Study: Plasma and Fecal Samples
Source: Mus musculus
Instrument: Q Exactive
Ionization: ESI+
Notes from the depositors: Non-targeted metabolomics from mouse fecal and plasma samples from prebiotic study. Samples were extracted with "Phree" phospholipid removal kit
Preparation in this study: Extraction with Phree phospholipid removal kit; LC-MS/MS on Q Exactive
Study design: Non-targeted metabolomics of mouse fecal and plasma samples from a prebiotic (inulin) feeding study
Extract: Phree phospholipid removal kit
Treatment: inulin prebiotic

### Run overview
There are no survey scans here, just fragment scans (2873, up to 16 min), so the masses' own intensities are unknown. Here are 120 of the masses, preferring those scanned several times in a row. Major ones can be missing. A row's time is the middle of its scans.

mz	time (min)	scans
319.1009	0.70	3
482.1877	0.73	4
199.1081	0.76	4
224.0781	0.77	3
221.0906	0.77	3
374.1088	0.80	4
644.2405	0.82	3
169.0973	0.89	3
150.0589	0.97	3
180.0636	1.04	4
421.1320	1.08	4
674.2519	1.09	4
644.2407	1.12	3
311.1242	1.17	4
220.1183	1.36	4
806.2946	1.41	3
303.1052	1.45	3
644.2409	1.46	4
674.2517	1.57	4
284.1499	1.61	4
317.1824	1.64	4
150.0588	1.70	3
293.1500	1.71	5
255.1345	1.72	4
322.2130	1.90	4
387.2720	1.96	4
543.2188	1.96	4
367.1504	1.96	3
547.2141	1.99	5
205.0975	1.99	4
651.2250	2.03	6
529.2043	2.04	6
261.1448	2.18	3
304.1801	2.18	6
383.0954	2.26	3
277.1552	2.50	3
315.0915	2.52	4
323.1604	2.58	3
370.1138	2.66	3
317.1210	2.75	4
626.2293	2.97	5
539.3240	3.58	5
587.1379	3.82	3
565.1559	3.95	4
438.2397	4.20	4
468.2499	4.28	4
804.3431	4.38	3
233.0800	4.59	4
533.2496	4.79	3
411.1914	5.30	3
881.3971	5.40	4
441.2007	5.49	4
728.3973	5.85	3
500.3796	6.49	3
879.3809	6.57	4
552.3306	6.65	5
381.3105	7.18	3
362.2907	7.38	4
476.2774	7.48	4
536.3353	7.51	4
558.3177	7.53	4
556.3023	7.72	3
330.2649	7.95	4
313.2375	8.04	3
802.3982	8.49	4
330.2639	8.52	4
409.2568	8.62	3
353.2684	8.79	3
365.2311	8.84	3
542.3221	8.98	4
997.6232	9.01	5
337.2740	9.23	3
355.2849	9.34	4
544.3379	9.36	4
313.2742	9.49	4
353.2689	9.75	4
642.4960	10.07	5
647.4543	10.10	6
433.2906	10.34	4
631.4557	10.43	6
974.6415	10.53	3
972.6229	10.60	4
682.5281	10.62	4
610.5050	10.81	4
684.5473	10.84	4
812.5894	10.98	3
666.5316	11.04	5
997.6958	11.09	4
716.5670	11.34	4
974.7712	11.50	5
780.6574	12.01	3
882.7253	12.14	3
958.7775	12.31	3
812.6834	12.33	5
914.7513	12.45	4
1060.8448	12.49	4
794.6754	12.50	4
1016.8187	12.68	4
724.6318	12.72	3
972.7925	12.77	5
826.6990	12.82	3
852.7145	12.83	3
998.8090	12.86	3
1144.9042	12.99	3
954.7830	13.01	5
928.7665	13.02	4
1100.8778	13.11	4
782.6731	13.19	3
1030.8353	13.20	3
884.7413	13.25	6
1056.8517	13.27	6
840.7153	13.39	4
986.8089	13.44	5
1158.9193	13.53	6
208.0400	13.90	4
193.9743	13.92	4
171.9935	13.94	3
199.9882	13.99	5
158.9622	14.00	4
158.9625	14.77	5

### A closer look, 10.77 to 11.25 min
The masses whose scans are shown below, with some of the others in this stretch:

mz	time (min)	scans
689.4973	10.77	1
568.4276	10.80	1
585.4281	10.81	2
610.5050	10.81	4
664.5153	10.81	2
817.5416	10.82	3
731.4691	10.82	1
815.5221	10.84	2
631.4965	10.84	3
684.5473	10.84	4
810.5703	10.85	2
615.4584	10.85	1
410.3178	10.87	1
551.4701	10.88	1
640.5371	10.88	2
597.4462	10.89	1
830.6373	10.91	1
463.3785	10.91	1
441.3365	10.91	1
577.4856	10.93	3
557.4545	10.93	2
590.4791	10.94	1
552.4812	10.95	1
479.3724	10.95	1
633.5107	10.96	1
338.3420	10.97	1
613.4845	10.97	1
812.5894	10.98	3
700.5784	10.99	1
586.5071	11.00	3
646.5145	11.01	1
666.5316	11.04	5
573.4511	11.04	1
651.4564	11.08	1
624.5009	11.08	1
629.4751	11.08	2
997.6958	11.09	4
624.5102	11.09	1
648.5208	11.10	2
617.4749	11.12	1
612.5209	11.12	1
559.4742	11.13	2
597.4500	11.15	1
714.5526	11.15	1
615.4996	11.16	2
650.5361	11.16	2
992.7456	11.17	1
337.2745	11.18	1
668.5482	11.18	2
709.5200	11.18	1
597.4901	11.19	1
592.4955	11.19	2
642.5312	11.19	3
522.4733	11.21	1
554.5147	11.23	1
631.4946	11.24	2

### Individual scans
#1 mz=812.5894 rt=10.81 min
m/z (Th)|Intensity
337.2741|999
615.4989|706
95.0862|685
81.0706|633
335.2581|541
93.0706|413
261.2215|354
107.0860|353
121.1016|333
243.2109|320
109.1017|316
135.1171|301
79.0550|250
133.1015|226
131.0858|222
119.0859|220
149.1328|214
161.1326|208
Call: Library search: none. Formula: undetermined. Small ions: 161.1326 C12H17+, 149.1328 C11H17+, 135.1171 C10H15+, 133.1015 C10H13+, 131.0858 C10H11+, 121.1016 C9H13+, 119.0859 C9H11+, 109.1017 C8H13+, 107.0860 C8H11+, 95.0862 C7H11+, 93.0706 C7H9+, 81.0706 C6H9+, 79.0550 C6H7+.

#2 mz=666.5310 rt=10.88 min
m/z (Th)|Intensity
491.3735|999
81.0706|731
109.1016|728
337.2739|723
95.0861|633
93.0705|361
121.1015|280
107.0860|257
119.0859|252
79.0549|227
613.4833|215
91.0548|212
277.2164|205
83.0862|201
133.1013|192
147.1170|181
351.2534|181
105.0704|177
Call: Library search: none. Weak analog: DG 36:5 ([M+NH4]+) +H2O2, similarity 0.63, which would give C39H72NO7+. Tentative formulas, best first: C39H72NO7+, score 0.85. If C39H72NO7+: fragments: 613.4833 C39H65O5+, 491.3735 C30H51O5+, 351.2534 C21H35O4+, 337.2739 C21H37O3+, 277.2164 C18H29O2+, 147.1170 C11H15+, 133.1013 C10H13+, 121.1015 C9H13+, 119.0859 C9H11+, 109.1016 C8H13+, 107.0860 C8H11+, 105.0704 C8H9+, 95.0861 C7H11+, 93.0705 C7H9+, 91.0548 C7H7+, 83.0862 C6H11+, 81.0706 C6H9+, 79.0549 C6H7+.

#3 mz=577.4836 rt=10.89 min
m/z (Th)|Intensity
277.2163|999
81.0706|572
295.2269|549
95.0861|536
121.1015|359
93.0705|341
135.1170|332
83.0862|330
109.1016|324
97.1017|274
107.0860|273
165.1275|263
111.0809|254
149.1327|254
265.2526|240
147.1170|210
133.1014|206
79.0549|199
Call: Ion C36H65O5+; neutral C36H64O5, RDBE 5; structure open.
Peak formulas, by exact mass: 295.2269 = C18H31O3+ | 277.2163 = C18H29O2+ | 265.2526 = C18H33O+ | 165.1275 = C11H17O+ | 149.1327 = C11H17+ | 147.1170 = C11H15+ | 135.1170 = C10H15+ | 133.1014 = C10H13+ | 121.1015 = C9H13+ | 111.0809 = C7H11O+ | 109.1016 = C8H13+ | 107.0860 = C8H11+ | 97.1017 = C7H13+ | 95.0861 = C7H11+ | 93.0705 = C7H9+ | 83.0862 = C6H11+ | 81.0706 = C6H9+ | 79.0549 = C6H7+

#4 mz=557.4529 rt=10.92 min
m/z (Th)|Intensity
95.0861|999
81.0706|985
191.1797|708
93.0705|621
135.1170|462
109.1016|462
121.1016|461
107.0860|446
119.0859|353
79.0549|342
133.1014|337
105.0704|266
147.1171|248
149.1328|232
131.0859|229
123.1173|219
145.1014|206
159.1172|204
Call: Ion formula probably C31H61N2O6+. Another ion of the same compound would help confirm this.
Peak formulas, by exact mass: 191.1797 = C14H23+ | 159.1172 = C12H15+ | 149.1328 = C11H17+ | 147.1171 = C11H15+ | 145.1014 = C11H13+ | 135.1170 = C10H15+ | 133.1014 = C10H13+ | 131.0859 = C10H11+ | 123.1173 = C9H15+ | 121.1016 = C9H13+ | 119.0859 = C9H11+ | 109.1016 = C8H13+ | 107.0860 = C8H11+ | 105.0704 = C8H9+ | 95.0861 = C7H11+ | 93.0705 = C7H9+ | 81.0706 = C6H9+ | 79.0549 = C6H7+

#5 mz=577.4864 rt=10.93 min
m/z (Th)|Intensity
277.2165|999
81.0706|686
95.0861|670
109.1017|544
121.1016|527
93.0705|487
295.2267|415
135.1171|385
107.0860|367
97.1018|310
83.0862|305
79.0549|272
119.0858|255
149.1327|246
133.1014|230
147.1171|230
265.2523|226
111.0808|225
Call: Ion formula probably C36H65O5+. A better scan would help confirm this.
Peak formulas, by exact mass: 295.2267 = C18H31O3+ | 277.2165 = C18H29O2+ | 265.2523 = C18H33O+ | 149.1327 = C11H17+ | 147.1171 = C11H15+ | 135.1171 = C10H15+ | 133.1014 = C10H13+ | 121.1016 = C9H13+ | 119.0858 = C9H11+ | 111.0808 = C7H11O+ | 109.1017 = C8H13+ | 107.0860 = C8H11+ | 97.1018 = C7H13+ | 95.0861 = C7H11+ | 93.0705 = C7H9+ | 83.0862 = C6H11+ | 81.0706 = C6H9+ | 79.0549 = C6H7+

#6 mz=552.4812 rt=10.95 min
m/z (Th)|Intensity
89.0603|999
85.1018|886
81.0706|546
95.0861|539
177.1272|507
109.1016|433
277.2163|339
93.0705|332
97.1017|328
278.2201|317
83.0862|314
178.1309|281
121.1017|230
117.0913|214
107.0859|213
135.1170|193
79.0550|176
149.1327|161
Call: Likely formula C30H62O7 ([M+NH4]+, ion C30H66NO7+). Likely class: Organooxygen compounds. A better scan would help confirm this.
Peak formulas, by exact mass: 277.2163 = C18H29O2+ | 177.1272 = C12H17O+ | 149.1327 = C11H17+ | 135.1170 = C10H15+ | 121.1017 = C9H13+ | 117.0913 = C6H13O2+ | 109.1016 = C8H13+ | 107.0859 = C8H11+ | 97.1017 = C7H13+ | 95.0861 = C7H11+ | 93.0705 = C7H9+ | 85.1018 = C6H13+ | 83.0862 = C6H11+ | 81.0706 = C6H9+ | 79.0550 = C6H7+

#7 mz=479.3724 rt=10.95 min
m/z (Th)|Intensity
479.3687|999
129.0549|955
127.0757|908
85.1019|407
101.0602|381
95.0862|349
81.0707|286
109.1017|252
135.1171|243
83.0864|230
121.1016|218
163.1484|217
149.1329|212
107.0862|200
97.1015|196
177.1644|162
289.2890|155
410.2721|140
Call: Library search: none. Tentative formulas, best first: C29H51O5+, score 0.78. The first would be C29H50O5 as [M+H]+. If C29H51O5+: fragments: 289.2890 C21H37+, 177.1644 C13H21+, 163.1484 C12H19+, 149.1329 C11H17+, 135.1171 C10H15+, 129.0549 C6H9O3+, 127.0757 C7H11O2+, 121.1016 C9H13+, 109.1017 C8H13+, 107.0862 C8H11+, 101.0602 C5H9O2+, 97.1015 C7H13+, 95.0862 C7H11+, 85.1019 C6H13+, 83.0864 C6H11+, 81.0707 C6H9+.

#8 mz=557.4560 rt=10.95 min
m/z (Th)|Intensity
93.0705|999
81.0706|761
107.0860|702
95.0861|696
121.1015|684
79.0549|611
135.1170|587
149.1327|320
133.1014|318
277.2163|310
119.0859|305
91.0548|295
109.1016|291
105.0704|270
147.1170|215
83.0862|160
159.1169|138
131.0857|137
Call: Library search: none. Tentative formulas, best first: C36H61O4+, score 0.83. If C36H61O4+: fragments: 277.2163 C18H29O2+, 159.1169 C12H15+, 149.1327 C11H17+, 147.1170 C11H15+, 135.1170 C10H15+, 133.1014 C10H13+, 131.0857 C10H11+, 121.1015 C9H13+, 119.0859 C9H11+, 109.1016 C8H13+, 107.0860 C8H11+, 105.0704 C8H9+, 95.0861 C7H11+, 93.0705 C7H9+, 91.0548 C7H7+, 83.0862 C6H11+, 81.0706 C6H9+, 79.0549 C6H7+.

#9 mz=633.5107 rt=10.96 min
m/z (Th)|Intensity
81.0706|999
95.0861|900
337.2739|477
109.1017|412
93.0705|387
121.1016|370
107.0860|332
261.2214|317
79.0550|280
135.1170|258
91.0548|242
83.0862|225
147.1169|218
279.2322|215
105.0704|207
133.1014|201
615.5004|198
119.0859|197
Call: Ion formula probably C39H69O6+.
Peak formulas, by exact mass: 615.5004 = C39H67O5+ | 337.2739 = C21H37O3+ | 279.2322 = C18H31O2+ | 261.2214 = C18H29O+ | 147.1169 = C11H15+ | 135.1170 = C10H15+ | 133.1014 = C10H13+ | 121.1016 = C9H13+ | 119.0859 = C9H11+ | 109.1017 = C8H13+ | 107.0860 = C8H11+ | 105.0704 = C8H9+ | 95.0861 = C7H11+ | 93.0705 = C7H9+ | 91.0548 = C7H7+ | 83.0862 = C6H11+ | 81.0706 = C6H9+ | 79.0550 = C6H7+

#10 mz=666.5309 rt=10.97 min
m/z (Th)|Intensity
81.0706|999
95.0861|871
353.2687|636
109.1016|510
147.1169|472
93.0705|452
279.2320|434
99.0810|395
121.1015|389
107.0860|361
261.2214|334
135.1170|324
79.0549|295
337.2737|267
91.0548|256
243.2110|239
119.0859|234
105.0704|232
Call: Ion formula probably C39H72NO7+. Another ion of the same compound would help confirm this.
Peak formulas, by exact mass: 353.2687 = C21H37O4+ | 337.2737 = C21H37O3+ | 279.2320 = C18H31O2+ | 261.2214 = C18H29O+ | 243.2110 = C18H27+ | 147.1169 = C11H15+ | 135.1170 = C10H15+ | 121.1015 = C9H13+ | 119.0859 = C9H11+ | 109.1016 = C8H13+ | 107.0860 = C8H11+ | 105.0704 = C8H9+ | 99.0810 = C6H11O+ | 95.0861 = C7H11+ | 93.0705 = C7H9+ | 91.0548 = C7H7+ | 81.0706 = C6H9+ | 79.0549 = C6H7+

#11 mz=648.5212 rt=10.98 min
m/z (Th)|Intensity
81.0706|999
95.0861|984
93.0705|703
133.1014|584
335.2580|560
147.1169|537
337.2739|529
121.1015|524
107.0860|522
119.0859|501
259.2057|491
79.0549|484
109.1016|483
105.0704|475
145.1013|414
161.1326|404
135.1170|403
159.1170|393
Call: Ion formula probably C39H70NO6+.
Peak formulas, by exact mass: 337.2739 = C21H37O3+ | 335.2580 = C21H35O3+ | 259.2057 = C18H27O+ | 161.1326 = C12H17+ | 159.1170 = C12H15+ | 147.1169 = C11H15+ | 145.1013 = C11H13+ | 135.1170 = C10H15+ | 133.1014 = C10H13+ | 121.1015 = C9H13+ | 119.0859 = C9H11+ | 109.1016 = C8H13+ | 107.0860 = C8H11+ | 105.0704 = C8H9+ | 95.0861 = C7H11+ | 93.0705 = C7H9+ | 81.0706 = C6H9+ | 79.0549 = C6H7+

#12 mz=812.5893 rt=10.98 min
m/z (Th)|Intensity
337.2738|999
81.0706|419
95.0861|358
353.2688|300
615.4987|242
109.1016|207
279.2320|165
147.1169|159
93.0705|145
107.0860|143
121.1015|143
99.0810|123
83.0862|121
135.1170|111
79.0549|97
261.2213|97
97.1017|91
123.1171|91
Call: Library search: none. Formula: undetermined. Small ions: 147.1169 C11H15+, 135.1170 C10H15+, 123.1171 C9H15+, 121.1015 C9H13+, 109.1016 C8H13+, 107.0860 C8H11+, 99.0810 C6H11O+, 97.1017 C7H13+, 95.0861 C7H11+, 93.0705 C7H9+, 83.0862 C6H11+, 81.0706 C6H9+, 79.0549 C6H7+.

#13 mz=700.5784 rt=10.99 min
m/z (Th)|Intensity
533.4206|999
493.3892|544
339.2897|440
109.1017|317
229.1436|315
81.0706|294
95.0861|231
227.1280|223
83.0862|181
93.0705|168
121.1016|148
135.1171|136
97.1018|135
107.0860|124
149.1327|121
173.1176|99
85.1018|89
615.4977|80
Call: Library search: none. Formula: undetermined. Small ions: 149.1327 C11H17+, 135.1171 C10H15+, 121.1016 C9H13+, 109.1017 C8H13+, 107.0860 C8H11+, 97.1018 C7H13+, 95.0861 C7H11+, 93.0705 C7H9+, 85.1018 C6H13+, 83.0862 C6H11+, 81.0706 C6H9+.

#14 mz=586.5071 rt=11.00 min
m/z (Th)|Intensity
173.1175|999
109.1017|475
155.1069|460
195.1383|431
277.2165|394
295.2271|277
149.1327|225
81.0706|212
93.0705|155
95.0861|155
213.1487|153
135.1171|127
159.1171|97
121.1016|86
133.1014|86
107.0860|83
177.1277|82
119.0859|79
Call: Likely formula C34H64O6 ([M+NH4]+, ion C34H68NO6+). A better scan would help confirm this.
Peak formulas, by exact mass: 295.2271 = C18H31O3+ | 277.2165 = C18H29O2+ | 213.1487 = C12H21O3+ | 195.1383 = C12H19O2+ | 177.1277 = C12H17O+ | 173.1175 = C9H17O3+ | 159.1171 = C12H15+ | 155.1069 = C9H15O2+ | 149.1327 = C11H17+ | 135.1171 = C10H15+ | 133.1014 = C10H13+ | 121.1016 = C9H13+ | 119.0859 = C9H11+ | 109.1017 = C8H13+ | 107.0860 = C8H11+ | 95.0861 = C7H11+ | 93.0705 = C7H9+ | 81.0706 = C6H9+

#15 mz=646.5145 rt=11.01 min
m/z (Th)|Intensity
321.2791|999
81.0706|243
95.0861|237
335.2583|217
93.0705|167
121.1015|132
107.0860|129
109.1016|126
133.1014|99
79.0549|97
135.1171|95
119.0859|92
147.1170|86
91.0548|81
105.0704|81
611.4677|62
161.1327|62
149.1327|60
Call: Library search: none. Tentative formulas, best first: C36H73NO6P+, score 0.24. Small ions: 161.1327 C12H17+, 149.1327 C11H17+, 147.1170 C11H15+, 135.1171 C10H15+, 133.1014 C10H13+, 121.1015 C9H13+, 119.0859 C9H11+, 109.1016 C8H13+, 107.0860 C8H11+, 105.0704 C8H9+, 95.0861 C7H11+, 93.0705 C7H9+, 91.0548 C7H7+, 81.0706 C6H9+, 79.0549 C6H7+.

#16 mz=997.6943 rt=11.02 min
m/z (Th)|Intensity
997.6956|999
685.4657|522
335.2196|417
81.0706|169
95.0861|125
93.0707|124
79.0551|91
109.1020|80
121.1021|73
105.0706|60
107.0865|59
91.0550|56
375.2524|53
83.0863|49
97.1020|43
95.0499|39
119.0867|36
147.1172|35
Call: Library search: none. Formula: undetermined. Small ions: 147.1172 C11H15+, 121.1021 C9H13+, 119.0867 C9H11+, 109.1020 C8H13+, 107.0865 C8H11+, 105.0706 C8H9+, 97.1020 C7H13+, 95.0861 C7H11+, 95.0499 C6H7O+, 93.0707 C7H9+, 91.0550 C7H7+, 83.0863 C6H11+, 81.0706 C6H9+, 79.0551 C6H7+.

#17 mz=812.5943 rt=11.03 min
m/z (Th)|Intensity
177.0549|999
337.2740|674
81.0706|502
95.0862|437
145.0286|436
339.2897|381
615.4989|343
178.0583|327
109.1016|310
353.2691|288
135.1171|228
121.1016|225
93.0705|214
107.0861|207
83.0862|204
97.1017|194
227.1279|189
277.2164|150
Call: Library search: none. Formula: undetermined. Small ions: 135.1171 C10H15+, 121.1016 C9H13+, 109.1016 C8H13+, 107.0861 C8H11+, 97.1017 C7H13+, 95.0862 C7H11+, 93.0705 C7H9+, 83.0862 C6H11+, 81.0706 C6H9+.

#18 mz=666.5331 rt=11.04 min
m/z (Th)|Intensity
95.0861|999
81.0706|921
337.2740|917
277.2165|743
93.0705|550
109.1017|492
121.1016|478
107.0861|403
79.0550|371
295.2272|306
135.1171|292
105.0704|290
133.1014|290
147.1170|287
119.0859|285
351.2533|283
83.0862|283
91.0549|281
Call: Ion formula probably C39H72NO7+.
Peak formulas, by exact mass: 351.2533 = C21H35O4+ | 337.2740 = C21H37O3+ | 295.2272 = C18H31O3+ | 277.2165 = C18H29O2+ | 147.1170 = C11H15+ | 135.1171 = C10H15+ | 133.1014 = C10H13+ | 121.1016 = C9H13+ | 119.0859 = C9H11+ | 109.1017 = C8H13+ | 107.0861 = C8H11+ | 105.0704 = C8H9+ | 95.0861 = C7H11+ | 93.0705 = C7H9+ | 91.0549 = C7H7+ | 83.0862 = C6H11+ | 81.0706 = C6H9+ | 79.0550 = C6H7+

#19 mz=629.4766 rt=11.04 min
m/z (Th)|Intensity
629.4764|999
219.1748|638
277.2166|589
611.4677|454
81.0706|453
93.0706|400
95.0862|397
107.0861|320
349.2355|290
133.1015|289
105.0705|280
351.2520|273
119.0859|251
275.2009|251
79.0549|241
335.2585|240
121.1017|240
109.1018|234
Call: Ion formula probably C37H66NaO6+. Another ion of the same compound would help confirm this.
Peak formulas, by exact mass: 629.4764 = C37H66NaO6+ (precursor) | 611.4677 = C37H64NaO5+ | 351.2520 = C19H36NaO4+ | 349.2355 = C19H34NaO4+ | 335.2585 = C21H35O3+ | 277.2166 = C18H29O2+ | 275.2009 = C18H27O2+ | 219.1748 = C15H23O+ | 133.1015 = C10H13+ | 121.1017 = C9H13+ | 119.0859 = C9H11+ | 109.1018 = C8H13+ | 107.0861 = C8H11+ | 105.0705 = C8H9+ | 95.0862 = C7H11+ | 93.0706 = C7H9+ | 81.0706 = C6H9+ | 79.0549 = C6H7+

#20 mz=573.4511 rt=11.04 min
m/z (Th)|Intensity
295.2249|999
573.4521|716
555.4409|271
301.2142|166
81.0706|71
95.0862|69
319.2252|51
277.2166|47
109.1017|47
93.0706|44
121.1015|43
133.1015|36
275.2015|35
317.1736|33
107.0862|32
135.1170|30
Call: Ion formula probably C34H62NaO5+.
Peak formulas, by exact mass: 573.4521 = C34H62NaO5+ (precursor) | 555.4409 = C34H60NaO4+ | 319.2252 = C18H32NaO3+ | 301.2142 = C18H30NaO2+ | 295.2249 = C16H32NaO3+ | 277.2166 = C18H29O2+ | 121.1015 = C9H13+ | 109.1017 = C8H13+ | 95.0862 = C7H11+ | 93.0706 = C7H9+ | 81.0706 = C6H9+

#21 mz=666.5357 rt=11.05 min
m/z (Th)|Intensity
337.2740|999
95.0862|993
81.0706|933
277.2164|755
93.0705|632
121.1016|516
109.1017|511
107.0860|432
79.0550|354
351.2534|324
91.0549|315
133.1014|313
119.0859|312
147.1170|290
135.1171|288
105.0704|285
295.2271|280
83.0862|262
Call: Ion formula probably C39H72NO7+.
Peak formulas, by exact mass: 351.2534 = C21H35O4+ | 337.2740 = C21H37O3+ | 295.2271 = C18H31O3+ | 277.2164 = C18H29O2+ | 147.1170 = C11H15+ | 135.1171 = C10H15+ | 133.1014 = C10H13+ | 121.1016 = C9H13+ | 119.0859 = C9H11+ | 109.1017 = C8H13+ | 107.0860 = C8H11+ | 105.0704 = C8H9+ | 95.0862 = C7H11+ | 93.0705 = C7H9+ | 91.0549 = C7H7+ | 83.0862 = C6H11+ | 81.0706 = C6H9+ | 79.0550 = C6H7+

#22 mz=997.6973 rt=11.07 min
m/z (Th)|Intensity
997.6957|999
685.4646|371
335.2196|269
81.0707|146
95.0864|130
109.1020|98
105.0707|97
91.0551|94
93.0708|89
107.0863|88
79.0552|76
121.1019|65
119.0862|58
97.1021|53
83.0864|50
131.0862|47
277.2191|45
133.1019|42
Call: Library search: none. Formula: undetermined. Small ions: 133.1019 C10H13+, 131.0862 C10H11+, 121.1019 C9H13+, 119.0862 C9H11+, 109.1020 C8H13+, 107.0863 C8H11+, 105.0707 C8H9+, 97.1021 C7H13+, 95.0864 C7H11+, 93.0708 C7H9+, 91.0551 C7H7+, 83.0864 C6H11+, 81.0707 C6H9+, 79.0552 C6H7+. Often a marker: 91.0551 (benzyl or tropylium); isomers are possible.

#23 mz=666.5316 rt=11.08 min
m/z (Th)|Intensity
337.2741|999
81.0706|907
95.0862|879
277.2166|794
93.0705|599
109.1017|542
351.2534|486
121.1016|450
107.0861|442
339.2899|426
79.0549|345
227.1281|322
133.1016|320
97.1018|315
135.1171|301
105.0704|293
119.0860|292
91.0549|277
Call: Ion formula probably C39H72NO7+.
Peak formulas, by exact mass: 351.2534 = C21H35O4+ | 339.2899 = C21H39O3+ | 337.2741 = C21H37O3+ | 277.2166 = C18H29O2+ | 227.1281 = C12H19O4+ | 135.1171 = C10H15+ | 133.1016 = C10H13+ | 121.1016 = C9H13+ | 119.0860 = C9H11+ | 109.1017 = C8H13+ | 107.0861 = C8H11+ | 105.0704 = C8H9+ | 97.1018 = C7H13+ | 95.0862 = C7H11+ | 93.0705 = C7H9+ | 91.0549 = C7H7+ | 81.0706 = C6H9+ | 79.0549 = C6H7+

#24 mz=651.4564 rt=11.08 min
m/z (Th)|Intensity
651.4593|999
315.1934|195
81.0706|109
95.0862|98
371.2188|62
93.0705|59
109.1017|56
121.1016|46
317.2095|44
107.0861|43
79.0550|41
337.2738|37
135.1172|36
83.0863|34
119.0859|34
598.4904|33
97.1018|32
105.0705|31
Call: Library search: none. Tentative formulas, best first: C36H63N2O8+, score 0.10. Small ions: 135.1172 C10H15+, 121.1016 C9H13+, 119.0859 C9H11+, 109.1017 C8H13+, 107.0861 C8H11+, 105.0705 C8H9+, 97.1018 C7H13+, 95.0862 C7H11+, 93.0705 C7H9+, 83.0863 C6H11+, 81.0706 C6H9+, 79.0550 C6H7+.

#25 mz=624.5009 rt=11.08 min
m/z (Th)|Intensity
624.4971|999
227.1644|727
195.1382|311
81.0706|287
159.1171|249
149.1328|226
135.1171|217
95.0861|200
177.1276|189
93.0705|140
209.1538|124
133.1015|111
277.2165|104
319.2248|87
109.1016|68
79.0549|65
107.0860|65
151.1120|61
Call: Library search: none. Tentative formulas, best first: C40H66NO4+, score 0.58. If C40H66NO4+: peaks explained: 277.2165 C18H29O2+, 227.1644 C13H23O3+, 209.1538 C13H21O2+, 195.1382 C12H19O2+, 177.1276 C12H17O+, 159.1171 C12H15+, 151.1120 C10H15O+, 149.1328 C11H17+, 135.1171 C10H15+, 133.1015 C10H13+, 109.1016 C8H13+, 107.0860 C8H11+, 95.0861 C7H11+, 93.0705 C7H9+, 81.0706 C6H9+, 79.0549 C6H7+.

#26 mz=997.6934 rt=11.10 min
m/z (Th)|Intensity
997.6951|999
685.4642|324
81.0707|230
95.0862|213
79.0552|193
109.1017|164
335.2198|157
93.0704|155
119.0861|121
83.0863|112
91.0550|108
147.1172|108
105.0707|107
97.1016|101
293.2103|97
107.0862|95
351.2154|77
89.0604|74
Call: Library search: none. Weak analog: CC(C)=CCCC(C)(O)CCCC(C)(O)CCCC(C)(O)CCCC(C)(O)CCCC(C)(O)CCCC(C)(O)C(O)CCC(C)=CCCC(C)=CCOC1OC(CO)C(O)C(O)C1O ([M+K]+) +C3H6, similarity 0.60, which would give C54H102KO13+. Formula: undetermined. Small ions: 147.1172 C11H15+, 119.0861 C9H11+, 109.1017 C8H13+, 107.0862 C8H11+, 105.0707 C8H9+, 97.1016 C7H13+, 95.0862 C7H11+, 93.0704 C7H9+, 91.0550 C7H7+, 89.0604 C4H9O2+, 83.0863 C6H11+, 81.0707 C6H9+, 79.0552 C6H7+. Often a marker: 91.0550 (benzyl or tropylium), 89.0604 (polyethylene glycol unit); isomers are possible.

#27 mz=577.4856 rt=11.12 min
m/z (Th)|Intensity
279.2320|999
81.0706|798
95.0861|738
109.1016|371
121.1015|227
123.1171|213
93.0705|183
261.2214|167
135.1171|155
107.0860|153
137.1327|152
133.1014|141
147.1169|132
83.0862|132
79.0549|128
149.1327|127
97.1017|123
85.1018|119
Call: Ion formula probably C36H65O5+.
Peak formulas, by exact mass: 279.2320 = C18H31O2+ | 261.2214 = C18H29O+ | 149.1327 = C11H17+ | 147.1169 = C11H15+ | 137.1327 = C10H17+ | 135.1171 = C10H15+ | 133.1014 = C10H13+ | 123.1171 = C9H15+ | 121.1015 = C9H13+ | 109.1016 = C8H13+ | 107.0860 = C8H11+ | 97.1017 = C7H13+ | 95.0861 = C7H11+ | 93.0705 = C7H9+ | 85.1018 = C6H13+ | 83.0862 = C6H11+ | 81.0706 = C6H9+ | 79.0549 = C6H7+

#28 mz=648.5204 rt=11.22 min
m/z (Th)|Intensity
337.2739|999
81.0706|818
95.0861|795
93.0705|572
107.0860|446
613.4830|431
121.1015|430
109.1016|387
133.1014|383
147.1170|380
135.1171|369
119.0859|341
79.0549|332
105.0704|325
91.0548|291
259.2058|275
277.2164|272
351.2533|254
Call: Ion formula probably C39H70NO6+.
Peak formulas, by exact mass: 613.4830 = C39H65O5+ | 351.2533 = C21H35O4+ | 337.2739 = C21H37O3+ | 277.2164 = C18H29O2+ | 259.2058 = C18H27O+ | 147.1170 = C11H15+ | 135.1171 = C10H15+ | 133.1014 = C10H13+ | 121.1015 = C9H13+ | 119.0859 = C9H11+ | 109.1016 = C8H13+ | 107.0860 = C8H11+ | 105.0704 = C8H9+ | 95.0861 = C7H11+ | 93.0705 = C7H9+ | 91.0548 = C7H7+ | 81.0706 = C6H9+ | 79.0549 = C6H7+

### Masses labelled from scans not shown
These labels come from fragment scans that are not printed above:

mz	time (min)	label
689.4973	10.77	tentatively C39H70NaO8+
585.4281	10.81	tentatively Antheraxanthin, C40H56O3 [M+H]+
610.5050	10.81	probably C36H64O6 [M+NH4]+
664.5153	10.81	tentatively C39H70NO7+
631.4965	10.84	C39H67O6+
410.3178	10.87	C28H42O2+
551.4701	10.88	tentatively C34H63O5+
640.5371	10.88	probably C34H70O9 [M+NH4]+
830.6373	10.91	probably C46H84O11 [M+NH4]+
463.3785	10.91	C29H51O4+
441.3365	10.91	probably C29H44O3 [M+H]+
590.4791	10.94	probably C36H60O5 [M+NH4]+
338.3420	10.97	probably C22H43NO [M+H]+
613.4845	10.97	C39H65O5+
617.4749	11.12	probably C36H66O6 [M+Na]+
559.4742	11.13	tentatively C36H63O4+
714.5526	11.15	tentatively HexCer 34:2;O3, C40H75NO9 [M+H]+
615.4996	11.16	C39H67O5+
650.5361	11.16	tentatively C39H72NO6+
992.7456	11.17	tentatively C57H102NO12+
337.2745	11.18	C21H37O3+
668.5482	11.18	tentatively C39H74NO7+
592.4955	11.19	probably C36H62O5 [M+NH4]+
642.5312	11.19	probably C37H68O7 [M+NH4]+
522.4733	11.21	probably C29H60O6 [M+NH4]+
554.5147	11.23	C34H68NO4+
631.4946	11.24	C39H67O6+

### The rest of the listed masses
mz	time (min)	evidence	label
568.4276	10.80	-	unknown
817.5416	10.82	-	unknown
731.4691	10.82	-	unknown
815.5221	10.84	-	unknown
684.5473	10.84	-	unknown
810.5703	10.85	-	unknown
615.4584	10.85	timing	probably [M+Na]+ of the molecule that gives 610.5050 (C36H64O6)
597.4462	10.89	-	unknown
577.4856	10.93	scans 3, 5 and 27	C36H65O5+
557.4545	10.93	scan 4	tentatively C31H61N2O6+
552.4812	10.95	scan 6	probably C30H62O7 [M+NH4]+
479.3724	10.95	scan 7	unknown
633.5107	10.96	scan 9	tentatively C39H69O6+
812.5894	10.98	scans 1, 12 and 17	unknown
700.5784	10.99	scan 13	unknown
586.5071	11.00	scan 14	probably C34H64O6 [M+NH4]+
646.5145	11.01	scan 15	unknown
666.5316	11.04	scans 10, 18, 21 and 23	tentatively C39H72NO7+
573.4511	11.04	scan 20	tentatively C34H62NaO5+
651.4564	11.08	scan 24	unknown
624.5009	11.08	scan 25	unknown
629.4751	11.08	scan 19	tentatively C37H66NaO6+
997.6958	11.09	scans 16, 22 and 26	unknown
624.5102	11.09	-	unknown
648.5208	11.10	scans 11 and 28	tentatively C39H70NO6+
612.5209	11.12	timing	probably [M+NH4]+ of the molecule that gives 617.4749 (C36H66O6)
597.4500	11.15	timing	probably [M+Na]+ of the molecule that gives 592.4955 (C36H62O5)
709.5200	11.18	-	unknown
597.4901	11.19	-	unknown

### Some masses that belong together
- At 10.81 min, 2 masses probably come from one molecule, C36H64O6: 610.5050 [M+NH4]+ and 615.4584 [M+Na]+.
- At 11.12 min, 2 masses probably come from one molecule, C36H66O6: 617.4749 [M+Na]+ and 612.5209 [M+NH4]+.
- At 11.19 min, 2 masses probably come from one molecule, C36H62O5: 592.4955 [M+NH4]+ and 597.4500 [M+Na]+.